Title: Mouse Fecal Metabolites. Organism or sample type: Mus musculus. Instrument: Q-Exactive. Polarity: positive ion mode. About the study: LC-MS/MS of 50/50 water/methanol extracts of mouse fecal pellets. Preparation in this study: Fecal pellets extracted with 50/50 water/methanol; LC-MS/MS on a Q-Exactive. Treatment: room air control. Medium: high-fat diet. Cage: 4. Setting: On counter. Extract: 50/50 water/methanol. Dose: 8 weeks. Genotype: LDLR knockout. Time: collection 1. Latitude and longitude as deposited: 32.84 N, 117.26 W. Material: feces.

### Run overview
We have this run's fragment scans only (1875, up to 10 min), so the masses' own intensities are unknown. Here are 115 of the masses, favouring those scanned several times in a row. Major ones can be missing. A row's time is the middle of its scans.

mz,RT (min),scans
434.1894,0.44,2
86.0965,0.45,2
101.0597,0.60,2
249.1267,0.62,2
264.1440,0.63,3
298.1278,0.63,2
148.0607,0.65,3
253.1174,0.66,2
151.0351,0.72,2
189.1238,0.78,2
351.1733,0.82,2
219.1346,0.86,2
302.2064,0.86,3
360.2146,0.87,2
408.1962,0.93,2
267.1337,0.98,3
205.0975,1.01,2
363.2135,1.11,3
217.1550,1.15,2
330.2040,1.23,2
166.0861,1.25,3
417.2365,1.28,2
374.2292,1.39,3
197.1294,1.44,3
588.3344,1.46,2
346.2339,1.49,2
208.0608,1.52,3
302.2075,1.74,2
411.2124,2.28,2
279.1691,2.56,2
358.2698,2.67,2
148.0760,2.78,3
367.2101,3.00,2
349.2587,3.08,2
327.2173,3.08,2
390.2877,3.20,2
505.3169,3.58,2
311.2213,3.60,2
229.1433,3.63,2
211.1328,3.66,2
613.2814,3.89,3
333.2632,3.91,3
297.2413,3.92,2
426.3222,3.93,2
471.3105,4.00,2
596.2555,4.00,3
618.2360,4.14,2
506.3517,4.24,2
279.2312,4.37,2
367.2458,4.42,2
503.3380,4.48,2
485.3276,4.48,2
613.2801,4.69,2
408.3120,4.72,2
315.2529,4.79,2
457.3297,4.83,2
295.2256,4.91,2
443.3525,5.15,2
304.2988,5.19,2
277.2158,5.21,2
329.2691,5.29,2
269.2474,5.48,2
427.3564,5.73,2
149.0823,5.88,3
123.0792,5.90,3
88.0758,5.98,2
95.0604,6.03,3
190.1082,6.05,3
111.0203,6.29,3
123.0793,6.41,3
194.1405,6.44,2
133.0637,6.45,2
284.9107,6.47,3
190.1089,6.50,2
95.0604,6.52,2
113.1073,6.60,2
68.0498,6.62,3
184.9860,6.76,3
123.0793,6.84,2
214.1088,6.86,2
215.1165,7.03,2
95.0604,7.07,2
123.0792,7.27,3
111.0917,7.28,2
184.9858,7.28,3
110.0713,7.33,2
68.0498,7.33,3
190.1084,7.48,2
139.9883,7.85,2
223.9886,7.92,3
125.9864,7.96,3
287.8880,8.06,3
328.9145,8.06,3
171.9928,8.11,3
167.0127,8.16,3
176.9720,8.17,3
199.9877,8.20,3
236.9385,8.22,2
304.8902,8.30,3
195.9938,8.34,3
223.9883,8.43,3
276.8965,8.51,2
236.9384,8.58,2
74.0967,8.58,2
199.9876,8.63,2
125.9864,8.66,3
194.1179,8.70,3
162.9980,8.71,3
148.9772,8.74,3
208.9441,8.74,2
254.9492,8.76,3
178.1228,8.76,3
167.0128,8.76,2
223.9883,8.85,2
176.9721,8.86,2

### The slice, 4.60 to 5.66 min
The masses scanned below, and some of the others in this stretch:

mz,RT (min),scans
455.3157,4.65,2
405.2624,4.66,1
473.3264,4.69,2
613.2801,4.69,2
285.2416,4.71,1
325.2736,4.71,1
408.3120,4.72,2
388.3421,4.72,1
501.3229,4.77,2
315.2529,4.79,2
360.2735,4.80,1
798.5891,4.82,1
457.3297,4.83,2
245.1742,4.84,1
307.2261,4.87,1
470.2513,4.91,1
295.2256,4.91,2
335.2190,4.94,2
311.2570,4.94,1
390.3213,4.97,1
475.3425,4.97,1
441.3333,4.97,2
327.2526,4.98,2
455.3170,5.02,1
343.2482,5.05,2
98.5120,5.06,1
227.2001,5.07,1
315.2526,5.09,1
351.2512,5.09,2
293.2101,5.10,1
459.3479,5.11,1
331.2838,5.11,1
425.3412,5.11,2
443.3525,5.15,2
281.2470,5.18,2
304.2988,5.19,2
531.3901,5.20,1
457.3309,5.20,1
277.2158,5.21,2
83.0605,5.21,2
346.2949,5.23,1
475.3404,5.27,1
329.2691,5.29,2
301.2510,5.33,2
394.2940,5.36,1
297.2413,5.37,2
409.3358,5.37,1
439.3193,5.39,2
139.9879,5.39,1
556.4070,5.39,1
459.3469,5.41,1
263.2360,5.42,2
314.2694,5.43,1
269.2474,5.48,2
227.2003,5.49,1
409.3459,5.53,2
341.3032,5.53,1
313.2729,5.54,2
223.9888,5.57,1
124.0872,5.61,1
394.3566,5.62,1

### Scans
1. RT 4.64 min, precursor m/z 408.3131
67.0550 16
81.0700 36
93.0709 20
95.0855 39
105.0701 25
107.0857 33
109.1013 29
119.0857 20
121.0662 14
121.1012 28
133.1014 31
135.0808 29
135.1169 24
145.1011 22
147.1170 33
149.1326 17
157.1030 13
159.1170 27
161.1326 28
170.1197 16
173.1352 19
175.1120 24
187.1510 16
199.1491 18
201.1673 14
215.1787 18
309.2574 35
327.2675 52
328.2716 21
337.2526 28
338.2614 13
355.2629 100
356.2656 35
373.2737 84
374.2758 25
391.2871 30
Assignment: Composition C24H42NO4+; not identified further. Estimated probability 1.00. Likely class: Steroids and steroid derivatives.
Peak formulas, by exact mass:
  67.0550: C5H7+
  81.0700: C6H9+
  93.0709: C7H9+
  95.0855: C7H11+
  105.0701: C8H9+
  107.0857: C8H11+
  109.1013: C8H13+
  119.0857: C9H11+
  121.0662: C8H9O+
  133.1014: C10H13+
  135.0808: C9H11O+
  135.1169: C10H15+
  145.1011: C11H13+
  147.1170: C11H15+
  149.1326: C11H17+
  159.1170: C12H15+
  161.1326: C12H17+
  175.1120: C12H15O+
  199.1491: C15H19+
  215.1787: C16H23+ loss of C8H19NO4
  309.2574: C23H33+
  327.2675: C23H35O+
  337.2526: C24H33O+
  355.2629: C24H35O2+ loss of 2 H2O + NH3
  373.2737: C24H37O3+ loss of H2O + NH3
  391.2871: C24H39O4+ loss of NH3

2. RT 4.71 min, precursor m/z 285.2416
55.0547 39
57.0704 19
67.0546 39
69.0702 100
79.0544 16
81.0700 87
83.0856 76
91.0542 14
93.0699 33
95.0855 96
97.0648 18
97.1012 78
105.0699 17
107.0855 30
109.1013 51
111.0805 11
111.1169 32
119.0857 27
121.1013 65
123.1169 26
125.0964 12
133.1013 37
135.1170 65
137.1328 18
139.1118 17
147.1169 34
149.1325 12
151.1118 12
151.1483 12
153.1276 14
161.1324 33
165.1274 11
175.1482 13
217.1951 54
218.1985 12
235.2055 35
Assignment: Composition C17H33O3+; not identified further. Estimated probability 1.00. Likely class: Fatty Acyls.
Peak formulas, by exact mass:
  55.0547: C4H7+
  57.0704: C4H9+
  67.0546: C5H7+
  69.0702: C5H9+
  79.0544: C6H7+
  81.0700: C6H9+
  83.0856: C6H11+
  91.0542: C7H7+
  93.0699: C7H9+
  95.0855: C7H11+ loss of C10H22O3
  97.0648: C6H9O+ loss of C11H24O2
  97.1012: C7H13+ loss of C10H20O3
  105.0699: C8H9+
  107.0855: C8H11+
  109.1013: C8H13+ loss of C9H20O3
  111.0805: C7H11O+ loss of C10H22O2
  111.1169: C8H15+ loss of C9H18O3
  119.0857: C9H11+
  123.1169: C9H15+ loss of C8H18O3
  125.0964: C8H13O+ loss of C9H20O2
  133.1013: C10H13+
  135.1170: C10H15+
  137.1328: C10H17+ loss of C7H16O3
  139.1118: C9H15O+ loss of C8H18O2
  147.1169: C11H15+
  149.1325: C11H17+
  151.1118: C10H15O+
  151.1483: C11H19+ loss of C6H14O3
  153.1276: C10H17O+ loss of C7H16O2
  217.1951: C16H25+
  235.2055: C16H27O+

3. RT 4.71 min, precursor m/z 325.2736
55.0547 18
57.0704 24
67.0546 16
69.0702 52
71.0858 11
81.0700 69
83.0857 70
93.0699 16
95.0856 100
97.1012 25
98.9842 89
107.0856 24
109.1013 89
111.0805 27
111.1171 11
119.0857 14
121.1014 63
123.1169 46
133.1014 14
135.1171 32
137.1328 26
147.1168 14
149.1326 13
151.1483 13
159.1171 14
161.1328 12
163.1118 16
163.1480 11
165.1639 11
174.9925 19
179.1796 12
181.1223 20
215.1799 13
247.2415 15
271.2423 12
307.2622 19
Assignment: Composition C20H37O3+; not identified further. Estimated probability 0.99.
Peak formulas, by exact mass:
  55.0547: C4H7+
  57.0704: C4H9+
  67.0546: C5H7+
  69.0702: C5H9+
  71.0858: C5H11+
  81.0700: C6H9+
  83.0857: C6H11+
  93.0699: C7H9+
  95.0856: C7H11+
  97.1012: C7H13+
  107.0856: C8H11+
  109.1013: C8H13+
  111.0805: C7H11O+
  111.1171: C8H15+
  119.0857: C9H11+
  123.1169: C9H15+
  133.1014: C10H13+
  135.1171: C10H15+ loss of C10H22O3
  137.1328: C10H17+ loss of C10H20O3
  147.1168: C11H15+
  149.1326: C11H17+ loss of C9H20O3
  151.1483: C11H19+ loss of C9H18O3
  159.1171: C12H15+
  161.1328: C12H17+
  163.1118: C11H15O+
  163.1480: C12H19+ loss of C8H18O3
  165.1639: C12H21+ loss of C8H16O3
  179.1796: C13H23+ loss of C7H14O3
  181.1223: C11H17O2+ loss of C9H20O
  247.2415: C18H31+ loss of C2H6O3
  271.2423: C20H31+ loss of 3 H2O
  307.2622: C20H35O2+ loss of H2O

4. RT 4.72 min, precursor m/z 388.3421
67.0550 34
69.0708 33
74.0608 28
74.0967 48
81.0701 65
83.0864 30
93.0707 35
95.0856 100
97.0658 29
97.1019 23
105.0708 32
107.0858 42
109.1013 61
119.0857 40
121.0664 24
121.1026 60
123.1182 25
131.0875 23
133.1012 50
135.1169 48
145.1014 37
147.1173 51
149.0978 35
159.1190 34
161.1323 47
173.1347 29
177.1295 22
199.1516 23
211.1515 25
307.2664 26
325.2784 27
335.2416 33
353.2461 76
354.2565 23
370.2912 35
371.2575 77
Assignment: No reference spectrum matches. Formula: undetermined. Small ions: 147.1173 C11H15+, 145.1014 C11H13+, 135.1169 C10H15+, 133.1012 C10H13+, 123.1182 C9H15+, 119.0857 C9H11+, 109.1013 C8H13+, 107.0858 C8H11+, 105.0708 C8H9+, 97.1019 C7H13+, 97.0658 C6H9O+, 95.0856 C7H11+, 93.0707 C7H9+, 83.0864 C6H11+, 81.0701 C6H9+, 74.0967 C4H12N+, 74.0608 C3H8NO+, 69.0708 C5H9+, 67.0550 C5H7+.

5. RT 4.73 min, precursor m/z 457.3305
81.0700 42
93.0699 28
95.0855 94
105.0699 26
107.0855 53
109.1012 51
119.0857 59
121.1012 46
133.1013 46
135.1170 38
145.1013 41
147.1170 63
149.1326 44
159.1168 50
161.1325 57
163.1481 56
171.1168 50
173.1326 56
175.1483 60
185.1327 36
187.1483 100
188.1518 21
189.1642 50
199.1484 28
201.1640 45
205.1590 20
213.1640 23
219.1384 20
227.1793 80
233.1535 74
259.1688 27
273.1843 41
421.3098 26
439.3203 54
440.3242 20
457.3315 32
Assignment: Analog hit: Platanic acid | CC(=O)C1CCC2(C(=O)O)CCC3(C)C(CCC4C5(C)CCC(O)C(C)(C)C5CCC43C)C12 | [M+H]+ | delta -2.0157 | -H2. That gives C29H44O4 ([M+H]+). The link is tentative.
Peak formulas, by exact mass:
  81.0700: C6H9+
  93.0699: C7H9+
  95.0855: C7H11+
  105.0699: C8H9+
  107.0855: C8H11+
  109.1012: C8H13+
  119.0857: C9H11+
  133.1013: C10H13+
  135.1170: C10H15+
  145.1013: C11H13+
  147.1170: C11H15+
  149.1326: C11H17+
  159.1168: C12H15+
  161.1325: C12H17+
  163.1481: C12H19+
  171.1168: C13H15+
  173.1326: C13H17+
  175.1483: C13H19+
  185.1327: C14H17+
  187.1483: C14H19+
  189.1642: C14H21+
  199.1484: C15H19+
  201.1640: C15H21+
  205.1590: C14H21O+
  213.1640: C16H21+
  219.1384: C14H19O2+
  233.1535: C15H21O2+
  421.3098: C29H41O2+ loss of 2 H2O
  439.3203: C29H43O3+ loss of H2O
  457.3315: C29H45O4+ (precursor)

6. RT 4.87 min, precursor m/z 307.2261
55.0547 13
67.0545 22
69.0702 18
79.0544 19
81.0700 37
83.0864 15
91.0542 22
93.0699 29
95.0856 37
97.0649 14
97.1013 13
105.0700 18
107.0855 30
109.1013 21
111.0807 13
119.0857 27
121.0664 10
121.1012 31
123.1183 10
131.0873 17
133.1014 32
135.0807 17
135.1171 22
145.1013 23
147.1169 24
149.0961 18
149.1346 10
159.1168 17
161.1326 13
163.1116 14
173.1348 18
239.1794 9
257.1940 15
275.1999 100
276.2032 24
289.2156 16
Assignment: Composition C19H31O3+; not identified further. Estimated probability 1.00.
Peak formulas, by exact mass:
  55.0547: C4H7+
  67.0545: C5H7+
  69.0702: C5H9+
  79.0544: C6H7+
  81.0700: C6H9+
  83.0864: C6H11+
  91.0542: C7H7+
  93.0699: C7H9+
  95.0856: C7H11+
  97.0649: C6H9O+
  97.1013: C7H13+
  105.0700: C8H9+
  107.0855: C8H11+
  109.1013: C8H13+ loss of C11H18O3
  111.0807: C7H11O+ loss of C12H20O2
  119.0857: C9H11+ loss of C10H20O3
  123.1183: C9H15+ loss of C10H16O3
  133.1014: C10H13+ loss of C9H18O3
  135.0807: C9H11O+ loss of C10H20O2
  135.1171: C10H15+ loss of C9H16O3
  145.1013: C11H13+ loss of C8H18O3
  147.1169: C11H15+ loss of C8H16O3
  149.0961: C10H13O+ loss of C9H18O2
  159.1168: C12H15+ loss of C7H16O3
  161.1326: C12H17+ loss of C7H14O3
  163.1116: C11H15O+ loss of C8H16O2
  239.1794: C18H23+
  275.1999: C18H27O2+ loss of CH4O
  289.2156: C19H29O2+ loss of H2O

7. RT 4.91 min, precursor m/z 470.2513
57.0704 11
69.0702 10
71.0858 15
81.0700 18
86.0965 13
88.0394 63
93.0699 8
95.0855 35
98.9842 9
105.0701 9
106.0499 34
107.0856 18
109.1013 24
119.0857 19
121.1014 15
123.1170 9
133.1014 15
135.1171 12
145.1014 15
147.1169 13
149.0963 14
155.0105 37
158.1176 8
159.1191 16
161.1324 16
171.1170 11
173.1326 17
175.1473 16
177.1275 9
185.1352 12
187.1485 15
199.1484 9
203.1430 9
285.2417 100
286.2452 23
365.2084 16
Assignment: Probably LPS 14:0, C20H40NO9P, as [M+H]+. Estimated probability 0.86.
Peak formulas, by exact mass:
  57.0704: C4H9+
  69.0702: C5H9+
  71.0858: C5H11+
  81.0700: C6H9+
  86.0965: C5H12N+
  88.0394: C3H6NO2+
  93.0699: C7H9+
  95.0855: C7H11+
  98.9842: H4O4P+
  105.0701: C8H9+
  106.0499: C3H8NO3+
  107.0856: C8H11+
  109.1013: C8H13+
  119.0857: C9H11+
  123.1170: C9H15+
  133.1014: C10H13+
  135.1171: C10H15+
  145.1014: C11H13+
  147.1169: C11H15+
  149.0963: C10H13O+
  155.0105: C3H8O5P+
  158.1176: C8H16NO2+
  161.1324: C12H17+
  171.1170: C13H15+
  173.1326: C13H17+
  175.1473: C13H19+
  177.1275: C12H17O+
  187.1485: C14H19+
  199.1484: C15H19+
  203.1430: C14H19O+
  285.2417: C17H33O3+ loss of C3H8NO6P
  365.2084: C17H34O6P+ loss of C3H7NO3

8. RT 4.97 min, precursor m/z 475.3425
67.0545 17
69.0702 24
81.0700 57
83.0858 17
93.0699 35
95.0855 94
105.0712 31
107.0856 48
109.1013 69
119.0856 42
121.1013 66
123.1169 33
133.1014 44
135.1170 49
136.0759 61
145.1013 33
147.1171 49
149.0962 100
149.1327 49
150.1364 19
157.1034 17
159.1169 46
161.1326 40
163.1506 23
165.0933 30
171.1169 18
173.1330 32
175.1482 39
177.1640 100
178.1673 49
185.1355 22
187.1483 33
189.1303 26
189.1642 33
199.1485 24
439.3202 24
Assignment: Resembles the [M+H]+ spectrum of a known compound (CC(C(O)C=CC(C)(C)O)C1CCC2(C)C3C(=O)C=C4C(CCC(O)C4(C)C)C3(C)CCC12C, m/z 473.3625); the precursor differs by +O -CH2. Formula C29H46O5, [M+H]+. The link is tentative.
Peak formulas, by exact mass:
  67.0545: C5H7+
  69.0702: C5H9+
  81.0700: C6H9+
  93.0699: C7H9+
  95.0855: C7H11+
  105.0712: C8H9+
  107.0856: C8H11+
  109.1013: C8H13+
  119.0856: C9H11+
  123.1169: C9H15+
  133.1014: C10H13+
  135.1170: C10H15+
  145.1013: C11H13+
  147.1171: C11H15+
  149.0962: C10H13O+
  149.1327: C11H17+
  159.1169: C12H15+
  161.1326: C12H17+
  173.1330: C13H17+
  175.1482: C13H19+
  187.1483: C14H19+
  189.1642: C14H21+
  199.1485: C15H19+

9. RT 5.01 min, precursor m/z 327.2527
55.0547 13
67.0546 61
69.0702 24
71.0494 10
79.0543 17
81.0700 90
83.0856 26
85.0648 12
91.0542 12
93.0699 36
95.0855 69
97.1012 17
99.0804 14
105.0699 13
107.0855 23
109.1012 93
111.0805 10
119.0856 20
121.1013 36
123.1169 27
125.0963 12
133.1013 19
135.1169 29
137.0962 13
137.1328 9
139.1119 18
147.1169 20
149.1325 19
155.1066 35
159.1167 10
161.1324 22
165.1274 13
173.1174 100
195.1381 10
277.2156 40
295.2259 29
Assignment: C19H35O4+; most likely C19H34O4 as [M+H]+. No structure assigned. Estimated probability 0.93. Likely class: Fatty Acyls.
Peak formulas, by exact mass:
  55.0547: C4H7+
  67.0546: C5H7+
  69.0702: C5H9+
  71.0494: C4H7O+
  79.0543: C6H7+
  81.0700: C6H9+
  83.0856: C6H11+
  85.0648: C5H9O+
  91.0542: C7H7+
  93.0699: C7H9+
  95.0855: C7H11+
  97.1012: C7H13+
  99.0804: C6H11O+
  105.0699: C8H9+
  107.0855: C8H11+
  109.1012: C8H13+
  111.0805: C7H11O+
  119.0856: C9H11+
  123.1169: C9H15+
  125.0963: C8H13O+
  133.1013: C10H13+
  135.1169: C10H15+ loss of C9H20O4
  137.0962: C9H13O+ loss of C10H22O3
  137.1328: C10H17+ loss of C9H18O4
  139.1119: C9H15O+ loss of C10H20O3
  147.1169: C11H15+
  149.1325: C11H17+ loss of C8H18O4
  155.1066: C9H15O2+ loss of C10H20O2
  159.1167: C12H15+
  161.1324: C12H17+
  165.1274: C11H17O+ loss of C8H18O3
  173.1174: C9H17O3+ loss of C10H18O
  195.1381: C12H19O2+ loss of C7H16O2
  277.2156: C18H29O2+
  295.2259: C18H31O3+ loss of CH4O

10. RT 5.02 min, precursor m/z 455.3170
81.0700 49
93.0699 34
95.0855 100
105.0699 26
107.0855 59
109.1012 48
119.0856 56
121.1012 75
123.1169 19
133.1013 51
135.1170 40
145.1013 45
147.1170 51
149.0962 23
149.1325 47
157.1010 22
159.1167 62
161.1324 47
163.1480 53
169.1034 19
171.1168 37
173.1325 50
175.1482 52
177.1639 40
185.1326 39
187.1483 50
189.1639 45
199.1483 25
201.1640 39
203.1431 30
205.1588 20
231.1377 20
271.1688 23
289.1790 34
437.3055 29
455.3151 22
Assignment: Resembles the [M+H-H2O]+ spectrum of terpestacin (CC1=CCC2(C)C(=O)C(O)=C(C(C)CO)C2CC=C(C)C(O)CCC(C)=CCC1, m/z 385.2737); the precursor differs by +C4H6O. That gives C29H43O4+. The scaffold is a hypothesis.
Peak formulas, by exact mass:
  81.0700: C6H9+
  93.0699: C7H9+
  95.0855: C7H11+
  105.0699: C8H9+
  107.0855: C8H11+
  109.1012: C8H13+
  119.0856: C9H11+
  123.1169: C9H15+
  133.1013: C10H13+
  135.1170: C10H15+
  145.1013: C11H13+
  147.1170: C11H15+
  149.1325: C11H17+
  157.1010: C12H13+
  159.1167: C12H15+
  161.1324: C12H17+
  163.1480: C12H19+
  173.1325: C13H17+
  185.1326: C14H17+
  187.1483: C14H19+
  189.1639: C14H21+
  201.1640: C15H21+
  203.1431: C14H19O+
  205.1588: C14H21O+
  231.1377: C15H19O2+
  437.3055: C29H41O3+ loss of H2O
  455.3151: C29H43O4+ (precursor)

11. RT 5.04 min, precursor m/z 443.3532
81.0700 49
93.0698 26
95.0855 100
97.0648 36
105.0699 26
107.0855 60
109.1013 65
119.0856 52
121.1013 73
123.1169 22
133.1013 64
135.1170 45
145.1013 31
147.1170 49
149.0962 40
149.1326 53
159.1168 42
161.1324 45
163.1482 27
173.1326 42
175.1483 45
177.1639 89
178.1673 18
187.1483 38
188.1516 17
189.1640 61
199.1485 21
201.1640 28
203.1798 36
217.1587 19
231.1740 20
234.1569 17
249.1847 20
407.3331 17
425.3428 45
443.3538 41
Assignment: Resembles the [M+H]+ spectrum of Soyaspongenol C (CC1(C)C=CC2(C)CCC3(C)C(=CCC4C5(C)CCC(O)C(C)(CO)C5CCC43C)C2C1, m/z 441.3727); the precursor differs by +O -CH2. So [M+H]+ of C29H46O3. The link is tentative.
Peak formulas, by exact mass:
  81.0700: C6H9+
  93.0698: C7H9+
  95.0855: C7H11+
  97.0648: C6H9O+
  105.0699: C8H9+
  107.0855: C8H11+
  109.1013: C8H13+
  119.0856: C9H11+
  123.1169: C9H15+
  133.1013: C10H13+
  135.1170: C10H15+
  145.1013: C11H13+
  147.1170: C11H15+
  149.0962: C10H13O+
  149.1326: C11H17+
  159.1168: C12H15+
  161.1324: C12H17+
  163.1482: C12H19+
  173.1326: C13H17+
  175.1483: C13H19+
  177.1639: C13H21+
  187.1483: C14H19+
  189.1640: C14H21+
  199.1485: C15H19+
  201.1640: C15H21+
  203.1798: C15H23+
  217.1587: C15H21O+
  231.1740: C16H23O+
  249.1847: C16H25O2+ loss of C13H22O
  425.3428: C29H45O2+ loss of H2O
  443.3538: C29H47O3+ (precursor)

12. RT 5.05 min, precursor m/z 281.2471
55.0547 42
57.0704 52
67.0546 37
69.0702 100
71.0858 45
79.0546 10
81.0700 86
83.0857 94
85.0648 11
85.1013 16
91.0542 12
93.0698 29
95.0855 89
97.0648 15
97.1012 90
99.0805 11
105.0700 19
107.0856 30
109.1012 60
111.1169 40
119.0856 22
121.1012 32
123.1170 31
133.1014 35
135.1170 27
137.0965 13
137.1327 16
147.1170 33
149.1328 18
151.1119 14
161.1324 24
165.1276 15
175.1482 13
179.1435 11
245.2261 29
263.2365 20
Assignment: Composition C18H33O2+; not identified further. Estimated probability 1.00. Likely class: Fatty Acyls.
Peak formulas, by exact mass:
  55.0547: C4H7+
  57.0704: C4H9+
  67.0546: C5H7+
  69.0702: C5H9+
  71.0858: C5H11+
  79.0546: C6H7+
  81.0700: C6H9+
  83.0857: C6H11+ loss of C12H22O2
  85.0648: C5H9O+ loss of C13H24O
  85.1013: C6H13+ loss of C12H20O2
  91.0542: C7H7+
  93.0698: C7H9+ loss of C11H24O2
  95.0855: C7H11+ loss of C11H22O2
  97.0648: C6H9O+ loss of C12H24O
  97.1012: C7H13+ loss of C11H20O2
  99.0805: C6H11O+ loss of C12H22O
  105.0700: C8H9+
  107.0856: C8H11+ loss of C10H22O2
  109.1012: C8H13+ loss of C10H20O2
  111.1169: C8H15+ loss of C10H18O2
  119.0856: C9H11+
  123.1170: C9H15+ loss of C9H18O2
  133.1014: C10H13+
  135.1170: C10H15+ loss of C8H18O2
  137.0965: C9H13O+ loss of C9H20O
  137.1327: C10H17+ loss of C8H16O2
  147.1170: C11H15+
  149.1328: C11H17+ loss of C7H16O2
  151.1119: C10H15O+ loss of C8H18O
  165.1276: C11H17O+ loss of C7H16O
  179.1435: C12H19O+ loss of C6H14O
  245.2261: C18H29+ loss of 2 H2O
  263.2365: C18H31O+ loss of H2O

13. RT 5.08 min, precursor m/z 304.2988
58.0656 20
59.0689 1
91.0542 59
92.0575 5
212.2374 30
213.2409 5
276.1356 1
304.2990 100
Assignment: Benzododecinium, CCCCCCCCCCCC[N+](C)(C)Cc1ccccc1 or a close isomer (C21H38N, [M]+). Estimated probability 0.96. Likely class: Benzene and substituted derivatives.
Peak formulas, by exact mass:
  58.0656: C3H8N+
  91.0542: C7H7+
  212.2374: C14H30N+ loss of C7H8
  304.2990: C21H38N+ (precursor)

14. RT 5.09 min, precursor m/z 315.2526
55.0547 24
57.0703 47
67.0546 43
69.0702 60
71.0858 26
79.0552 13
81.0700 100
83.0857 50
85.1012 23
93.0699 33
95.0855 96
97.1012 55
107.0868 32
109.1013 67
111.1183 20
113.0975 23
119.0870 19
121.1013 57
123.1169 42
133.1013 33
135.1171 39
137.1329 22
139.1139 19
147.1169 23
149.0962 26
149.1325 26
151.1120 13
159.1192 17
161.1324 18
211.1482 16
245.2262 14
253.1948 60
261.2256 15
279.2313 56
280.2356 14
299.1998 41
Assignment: C18H35O4+; most likely C18H34O4 as [M+H]+. No structure assigned. Estimated probability 0.79. Likely class: Fatty Acyls.
Peak formulas, by exact mass:
  55.0547: C4H7+
  57.0703: C4H9+
  67.0546: C5H7+
  69.0702: C5H9+
  71.0858: C5H11+
  79.0552: C6H7+
  81.0700: C6H9+
  83.0857: C6H11+
  85.1012: C6H13+
  93.0699: C7H9+
  95.0855: C7H11+
  97.1012: C7H13+
  107.0868: C8H11+
  109.1013: C8H13+
  111.1183: C8H15+
  113.0975: C7H13O+
  119.0870: C9H11+
  123.1169: C9H15+ loss of C9H20O4
  133.1013: C10H13+
  135.1171: C10H15+
  137.1329: C10H17+ loss of C8H18O4
  147.1169: C11H15+
  149.0962: C10H13O+
  149.1325: C11H17+
  151.1120: C10H15O+
  161.1324: C12H17+
  279.2313: C18H31O2+ loss of 2 H2O

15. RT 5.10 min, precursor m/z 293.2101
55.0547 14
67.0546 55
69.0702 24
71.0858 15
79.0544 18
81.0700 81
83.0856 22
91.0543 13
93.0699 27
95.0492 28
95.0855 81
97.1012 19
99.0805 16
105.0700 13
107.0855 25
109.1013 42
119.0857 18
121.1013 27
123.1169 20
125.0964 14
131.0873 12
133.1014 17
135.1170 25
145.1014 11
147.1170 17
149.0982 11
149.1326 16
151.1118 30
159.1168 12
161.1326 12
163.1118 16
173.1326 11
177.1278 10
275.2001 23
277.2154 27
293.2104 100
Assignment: Composition C18H29O3+; not identified further. Estimated probability 1.00. Likely class: Fatty Acyls.
Peak formulas, by exact mass:
  55.0547: C4H7+
  67.0546: C5H7+
  69.0702: C5H9+
  71.0858: C5H11+
  79.0544: C6H7+
  81.0700: C6H9+
  83.0856: C6H11+
  91.0543: C7H7+
  93.0699: C7H9+
  95.0492: C6H7O+ loss of C12H22O2
  95.0855: C7H11+ loss of C11H18O3
  97.1012: C7H13+ loss of C11H16O3
  99.0805: C6H11O+ loss of C12H18O2
  105.0700: C8H9+ loss of C10H20O3
  107.0855: C8H11+ loss of C10H18O3
  109.1013: C8H13+ loss of C10H16O3
  119.0857: C9H11+ loss of C9H18O3
  123.1169: C9H15+ loss of C9H14O3
  125.0964: C8H13O+ loss of C10H16O2
  133.1014: C10H13+ loss of C8H16O3
  135.1170: C10H15+ loss of C8H14O3
  145.1014: C11H13+ loss of C7H16O3
  147.1170: C11H15+ loss of C7H14O3
  149.1326: C11H17+ loss of C7H12O3
  151.1118: C10H15O+ loss of C8H14O2
  159.1168: C12H15+ loss of C6H14O3
  161.1326: C12H17+ loss of C6H12O3
  163.1118: C11H15O+ loss of C7H14O2
  173.1326: C13H17+ loss of C5H12O3
  177.1278: C12H17O+ loss of C6H12O2
  275.2001: C18H27O2+ loss of H2O
  293.2104: C18H29O3+ (precursor)

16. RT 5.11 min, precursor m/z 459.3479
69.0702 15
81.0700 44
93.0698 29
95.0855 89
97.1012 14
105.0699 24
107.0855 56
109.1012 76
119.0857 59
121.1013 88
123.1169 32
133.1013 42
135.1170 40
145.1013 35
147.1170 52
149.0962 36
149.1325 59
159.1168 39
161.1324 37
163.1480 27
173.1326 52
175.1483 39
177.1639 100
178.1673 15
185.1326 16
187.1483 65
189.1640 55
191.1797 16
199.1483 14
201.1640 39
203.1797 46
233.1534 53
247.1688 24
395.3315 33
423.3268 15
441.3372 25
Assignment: C29H47O4+; most likely C29H46O4 as [M+H]+. No structure assigned. Estimated probability 0.95. Likely class: Prenol lipids.
Peak formulas, by exact mass:
  69.0702: C5H9+
  81.0700: C6H9+
  93.0698: C7H9+
  95.0855: C7H11+
  97.1012: C7H13+
  105.0699: C8H9+
  107.0855: C8H11+
  109.1012: C8H13+
  119.0857: C9H11+
  123.1169: C9H15+
  133.1013: C10H13+
  135.1170: C10H15+
  145.1013: C11H13+
  147.1170: C11H15+
  149.0962: C10H13O+
  149.1325: C11H17+
  159.1168: C12H15+
  161.1324: C12H17+
  163.1480: C12H19+
  173.1326: C13H17+
  175.1483: C13H19+
  177.1639: C13H21+
  185.1326: C14H17+
  187.1483: C14H19+
  189.1640: C14H21+
  191.1797: C14H23+
  199.1483: C15H19+
  201.1640: C15H21+
  203.1797: C15H23+
  233.1534: C15H21O2+
  247.1688: C16H23O2+
  395.3315: C28H43O+ loss of CH2O2 + H2O
  423.3268: C29H43O2+ loss of 2 H2O
  441.3372: C29H45O3+ loss of H2O

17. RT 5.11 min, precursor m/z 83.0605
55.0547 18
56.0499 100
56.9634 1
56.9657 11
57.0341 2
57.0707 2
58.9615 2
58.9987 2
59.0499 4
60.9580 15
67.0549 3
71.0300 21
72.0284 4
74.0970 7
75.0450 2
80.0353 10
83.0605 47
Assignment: C4H7N2+; most likely C4H6N2 as [M+H]+. No structure assigned. Estimated probability 0.95.
Structure candidates for C4H6N2 [M+H]+, most likely first:
  Fomepizole, Cc1cn[nH]c1: 0.48
  4-methylimidazole, Cc1cnc[nH]1: 0.06
  not listed: 0.46
Peak formulas, by exact mass:
  56.0499: C3H6N+ loss of HCN
  83.0605: C4H7N2+ (precursor)

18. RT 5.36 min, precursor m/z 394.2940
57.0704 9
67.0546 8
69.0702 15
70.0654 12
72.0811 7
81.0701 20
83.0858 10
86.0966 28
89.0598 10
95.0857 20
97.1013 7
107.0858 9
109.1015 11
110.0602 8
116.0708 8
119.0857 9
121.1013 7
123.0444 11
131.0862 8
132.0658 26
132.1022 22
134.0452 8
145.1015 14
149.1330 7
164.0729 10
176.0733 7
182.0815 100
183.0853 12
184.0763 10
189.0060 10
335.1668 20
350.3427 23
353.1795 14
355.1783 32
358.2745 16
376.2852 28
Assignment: Tentative composition C23H40NO4+. Estimated probability 0.55.
Peak formulas, by exact mass:
  57.0704: C4H9+
  67.0546: C5H7+
  69.0702: C5H9+
  70.0654: C4H8N+
  72.0811: C4H10N+
  81.0701: C6H9+
  83.0858: C6H11+
  86.0966: C5H12N+
  95.0857: C7H11+
  97.1013: C7H13+
  107.0858: C8H11+
  109.1015: C8H13+
  110.0602: C6H8NO+
  116.0708: C5H10NO2+
  119.0857: C9H11+
  123.0444: C7H7O2+
  131.0862: C10H11+
  132.0658: C5H10NO3+
  132.1022: C6H14NO2+
  134.0452: C4H8NO4+
  145.1015: C11H13+
  149.1330: C11H17+
  182.0815: C9H12NO3+
  184.0763: C12H10NO+
  358.2745: C23H36NO2+ loss of 2 H2O
  376.2852: C23H38NO3+ loss of H2O

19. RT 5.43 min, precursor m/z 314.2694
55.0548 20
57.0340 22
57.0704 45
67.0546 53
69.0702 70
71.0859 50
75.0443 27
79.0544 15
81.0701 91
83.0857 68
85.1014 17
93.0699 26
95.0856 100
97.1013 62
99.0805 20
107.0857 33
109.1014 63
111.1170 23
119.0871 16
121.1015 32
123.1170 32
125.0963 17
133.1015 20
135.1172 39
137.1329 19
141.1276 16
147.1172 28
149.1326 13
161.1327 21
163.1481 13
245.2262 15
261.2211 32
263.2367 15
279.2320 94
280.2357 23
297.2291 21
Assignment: Tentatively the lipid FA 18:2;O (C18H32O3, [M+NH4]+). Estimated probability 0.61.
Peak formulas, by exact mass:
  55.0548: C4H7+
  57.0340: C3H5O+
  57.0704: C4H9+
  67.0546: C5H7+
  69.0702: C5H9+
  71.0859: C5H11+
  75.0443: C3H7O2+
  79.0544: C6H7+
  81.0701: C6H9+
  83.0857: C6H11+
  85.1014: C6H13+
  93.0699: C7H9+
  95.0856: C7H11+
  97.1013: C7H13+
  99.0805: C6H11O+
  107.0857: C8H11+
  109.1014: C8H13+
  111.1170: C8H15+
  123.1170: C9H15+ loss of C9H21NO3
  125.0963: C8H13O+ loss of C10H23NO2
  133.1015: C10H13+
  135.1172: C10H15+
  137.1329: C10H17+ loss of C8H19NO3
  141.1276: C9H17O+ loss of C9H19NO2
  147.1172: C11H15+
  149.1326: C11H17+
  161.1327: C12H17+
  163.1481: C12H19+
  261.2211: C18H29O+ loss of 2 H2O + NH3
  279.2320: C18H31O2+ loss of H2O + NH3

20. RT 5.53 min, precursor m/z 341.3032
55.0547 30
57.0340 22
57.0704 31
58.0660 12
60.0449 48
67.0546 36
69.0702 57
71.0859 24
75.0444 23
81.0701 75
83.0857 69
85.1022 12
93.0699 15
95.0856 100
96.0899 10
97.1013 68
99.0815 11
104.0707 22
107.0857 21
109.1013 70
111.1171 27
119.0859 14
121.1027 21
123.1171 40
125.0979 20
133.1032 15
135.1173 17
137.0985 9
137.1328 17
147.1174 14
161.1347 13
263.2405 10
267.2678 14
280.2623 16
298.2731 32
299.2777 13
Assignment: Tentative composition C21H41O3+. Another ion of the same compound would help confirm this. Estimated probability 0.79.
Peak formulas, by exact mass:
  55.0547: C4H7+
  57.0340: C3H5O+
  57.0704: C4H9+
  67.0546: C5H7+
  69.0702: C5H9+
  71.0859: C5H11+
  75.0444: C3H7O2+
  81.0701: C6H9+
  83.0857: C6H11+
  85.1022: C6H13+
  93.0699: C7H9+
  95.0856: C7H11+
  97.1013: C7H13+
  99.0815: C6H11O+
  107.0857: C8H11+
  109.1013: C8H13+
  111.1171: C8H15+
  119.0859: C9H11+
  123.1171: C9H15+
  135.1173: C10H15+
  137.1328: C10H17+
  147.1174: C11H15+
  267.2678: C18H35O+ loss of C3H6O2

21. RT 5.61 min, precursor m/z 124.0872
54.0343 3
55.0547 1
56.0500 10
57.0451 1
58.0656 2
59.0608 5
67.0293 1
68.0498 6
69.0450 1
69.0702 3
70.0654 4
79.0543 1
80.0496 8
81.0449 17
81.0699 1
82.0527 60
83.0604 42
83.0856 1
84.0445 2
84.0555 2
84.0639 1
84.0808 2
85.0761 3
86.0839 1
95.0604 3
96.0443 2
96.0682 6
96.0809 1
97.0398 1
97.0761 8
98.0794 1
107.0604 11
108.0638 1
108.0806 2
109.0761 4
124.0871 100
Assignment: Composition C6H10N3+; not identified further. Estimated probability 1.00.
Peak formulas, by exact mass:
  54.0343: C3H4N+ loss of C3H6N2
  56.0500: C3H6N+ loss of C3H4N2
  59.0608: C2H7N2+ loss of C4H3N
  68.0498: C4H6N+ loss of C2H4N2
  69.0702: C5H9+ loss of CHN3
  70.0654: C4H8N+ loss of C2H2N2
  80.0496: C5H6N+ loss of CH4N2
  81.0449: C4H5N2+ loss of C2H5N
  83.0604: C4H7N2+ loss of C2H3N
  85.0761: C4H9N2+ loss of C2HN
  95.0604: C5H7N2+ loss of CH3N
  97.0761: C5H9N2+ loss of HCN
  107.0604: C6H7N2+ loss of NH3
  124.0871: C6H10N3+ (precursor)

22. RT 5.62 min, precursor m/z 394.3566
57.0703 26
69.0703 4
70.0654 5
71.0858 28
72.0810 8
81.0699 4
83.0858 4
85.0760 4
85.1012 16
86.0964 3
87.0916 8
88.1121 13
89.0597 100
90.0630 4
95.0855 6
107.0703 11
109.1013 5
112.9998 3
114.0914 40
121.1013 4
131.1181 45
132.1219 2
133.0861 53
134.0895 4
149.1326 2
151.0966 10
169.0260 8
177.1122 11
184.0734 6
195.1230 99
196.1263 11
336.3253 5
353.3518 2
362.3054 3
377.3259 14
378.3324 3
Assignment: Composition C21H48NO5+; not identified further. Estimated probability 0.99. Likely class: Organooxygen compounds.
Peak formulas, by exact mass:
  57.0703: C4H9+
  71.0858: C5H11+
  81.0699: C6H9+
  85.1012: C6H13+
  95.0855: C7H11+
  107.0703: C4H11O3+
  109.1013: C8H13+
  151.0966: C6H15O4+
  195.1230: C8H19O5+ loss of C13H29N
  377.3259: C21H45O5+ loss of NH3

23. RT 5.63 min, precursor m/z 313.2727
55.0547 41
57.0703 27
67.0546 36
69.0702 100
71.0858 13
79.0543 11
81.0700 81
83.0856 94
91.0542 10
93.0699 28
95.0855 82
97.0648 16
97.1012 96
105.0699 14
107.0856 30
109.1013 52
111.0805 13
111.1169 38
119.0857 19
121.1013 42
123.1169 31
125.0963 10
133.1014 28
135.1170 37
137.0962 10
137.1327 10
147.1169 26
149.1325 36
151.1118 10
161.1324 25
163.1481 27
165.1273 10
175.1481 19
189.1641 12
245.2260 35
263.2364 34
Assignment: Composition C19H37O3+; not identified further. Estimated probability 1.00. Likely class: Fatty Acyls.
Peak formulas, by exact mass:
  55.0547: C4H7+
  57.0703: C4H9+
  67.0546: C5H7+
  69.0702: C5H9+
  71.0858: C5H11+
  79.0543: C6H7+
  81.0700: C6H9+
  83.0856: C6H11+
  91.0542: C7H7+
  93.0699: C7H9+
  95.0855: C7H11+
  97.0648: C6H9O+
  97.1012: C7H13+
  105.0699: C8H9+
  107.0856: C8H11+
  109.1013: C8H13+
  111.0805: C7H11O+
  111.1169: C8H15+
  119.0857: C9H11+
  123.1169: C9H15+ loss of C10H22O3
  125.0963: C8H13O+ loss of C11H24O2
  133.1014: C10H13+
  135.1170: C10H15+
  137.0962: C9H13O+
  137.1327: C10H17+ loss of C9H20O3
  147.1169: C11H15+
  149.1325: C11H17+
  151.1118: C10H15O+
  161.1324: C12H17+
  163.1481: C12H19+
  165.1273: C11H17O+
  245.2260: C18H29+
  263.2364: C18H31O+

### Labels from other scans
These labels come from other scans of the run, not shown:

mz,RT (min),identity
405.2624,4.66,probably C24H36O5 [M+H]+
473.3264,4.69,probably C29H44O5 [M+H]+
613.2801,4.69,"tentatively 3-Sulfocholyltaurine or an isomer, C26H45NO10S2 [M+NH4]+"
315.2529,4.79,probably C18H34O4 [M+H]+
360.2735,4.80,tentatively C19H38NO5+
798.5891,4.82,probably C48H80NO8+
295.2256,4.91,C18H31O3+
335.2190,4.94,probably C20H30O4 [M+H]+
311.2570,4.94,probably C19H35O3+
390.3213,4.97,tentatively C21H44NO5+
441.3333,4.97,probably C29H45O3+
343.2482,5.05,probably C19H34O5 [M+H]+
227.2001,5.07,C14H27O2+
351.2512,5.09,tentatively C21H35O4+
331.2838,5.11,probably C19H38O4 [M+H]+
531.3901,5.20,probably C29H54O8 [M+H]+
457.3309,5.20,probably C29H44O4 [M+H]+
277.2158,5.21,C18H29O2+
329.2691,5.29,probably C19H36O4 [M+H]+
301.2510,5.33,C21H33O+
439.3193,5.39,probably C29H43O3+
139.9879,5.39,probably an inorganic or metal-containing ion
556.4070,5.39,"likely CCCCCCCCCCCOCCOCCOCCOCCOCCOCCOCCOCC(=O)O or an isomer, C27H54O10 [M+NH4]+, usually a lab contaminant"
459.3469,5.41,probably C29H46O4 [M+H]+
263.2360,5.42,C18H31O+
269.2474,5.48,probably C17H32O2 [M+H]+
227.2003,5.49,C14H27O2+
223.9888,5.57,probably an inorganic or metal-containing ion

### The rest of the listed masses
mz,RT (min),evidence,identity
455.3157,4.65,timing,probably [M+H-H2O]+ of the molecule that gives 473.3264 (C29H44O5)
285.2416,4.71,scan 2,C17H33O3+
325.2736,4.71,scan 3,C20H37O3+
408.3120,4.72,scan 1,C24H42NO4+
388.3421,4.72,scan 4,unknown
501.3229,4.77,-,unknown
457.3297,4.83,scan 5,probably C29H44O4 [M+H]+
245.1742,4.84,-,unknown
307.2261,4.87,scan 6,C19H31O3+
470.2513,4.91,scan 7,"likely LPS 14:0, C20H40NO9P [M+H]+"
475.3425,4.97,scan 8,probably C29H46O5 [M+H]+
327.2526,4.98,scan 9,probably C19H34O4 [M+H]+
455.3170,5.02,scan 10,C29H43O4+
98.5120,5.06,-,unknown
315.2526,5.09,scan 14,probably C18H34O4 [M+H]+
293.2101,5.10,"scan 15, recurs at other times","C18H29O3+ (perhaps background, or a peak's tail)"
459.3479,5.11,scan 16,probably C29H46O4 [M+H]+
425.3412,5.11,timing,probably [M+H-H2O]+ of the molecule that gives 443.3525 (C29H46O3)
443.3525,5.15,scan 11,probably C29H46O3 [M+H]+
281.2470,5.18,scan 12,C18H33O2+
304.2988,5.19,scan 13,"Benzododecinium or an isomer, C21H38N [M]+, usually a lab contaminant"
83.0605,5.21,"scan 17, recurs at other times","probably C4H6N2 [M+H]+ (perhaps background, or a peak's tail)"
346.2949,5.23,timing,probably [M+NH4]+ of the molecule that gives 329.2691 (C19H36O4)
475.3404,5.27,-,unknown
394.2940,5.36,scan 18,tentatively C23H40NO4+
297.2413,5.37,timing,probably [M+H]+ of the molecule that gives 314.2694 (tentatively FA 18:2;O)
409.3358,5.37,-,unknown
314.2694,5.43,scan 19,"tentatively FA 18:2;O, C18H32O3 [M+NH4]+"
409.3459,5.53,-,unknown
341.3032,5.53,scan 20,tentatively C21H41O3+
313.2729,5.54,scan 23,C19H37O3+
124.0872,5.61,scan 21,C6H10N3+
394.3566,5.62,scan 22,C21H48NO5+

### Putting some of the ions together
- At 4.69 min, 2 masses probably come from one molecule, C29H44O5: 473.3264 [M+H]+ and 455.3157 [M+H-H2O]+.
- At 5.15 min, 2 masses probably come from one molecule, C29H46O3: 443.3525 [M+H]+ and 425.3412 [M+H-H2O]+.
- At 5.29 min, 2 masses probably come from one molecule, C19H36O4: 329.2691 [M+H]+ and 346.2949 [M+NH4]+.
- At 5.43 min, 2 masses probably come from one molecule, tentatively FA 18:2;O (C18H32O3): 314.2694 [M+NH4]+ and 297.2413 [M+H]+.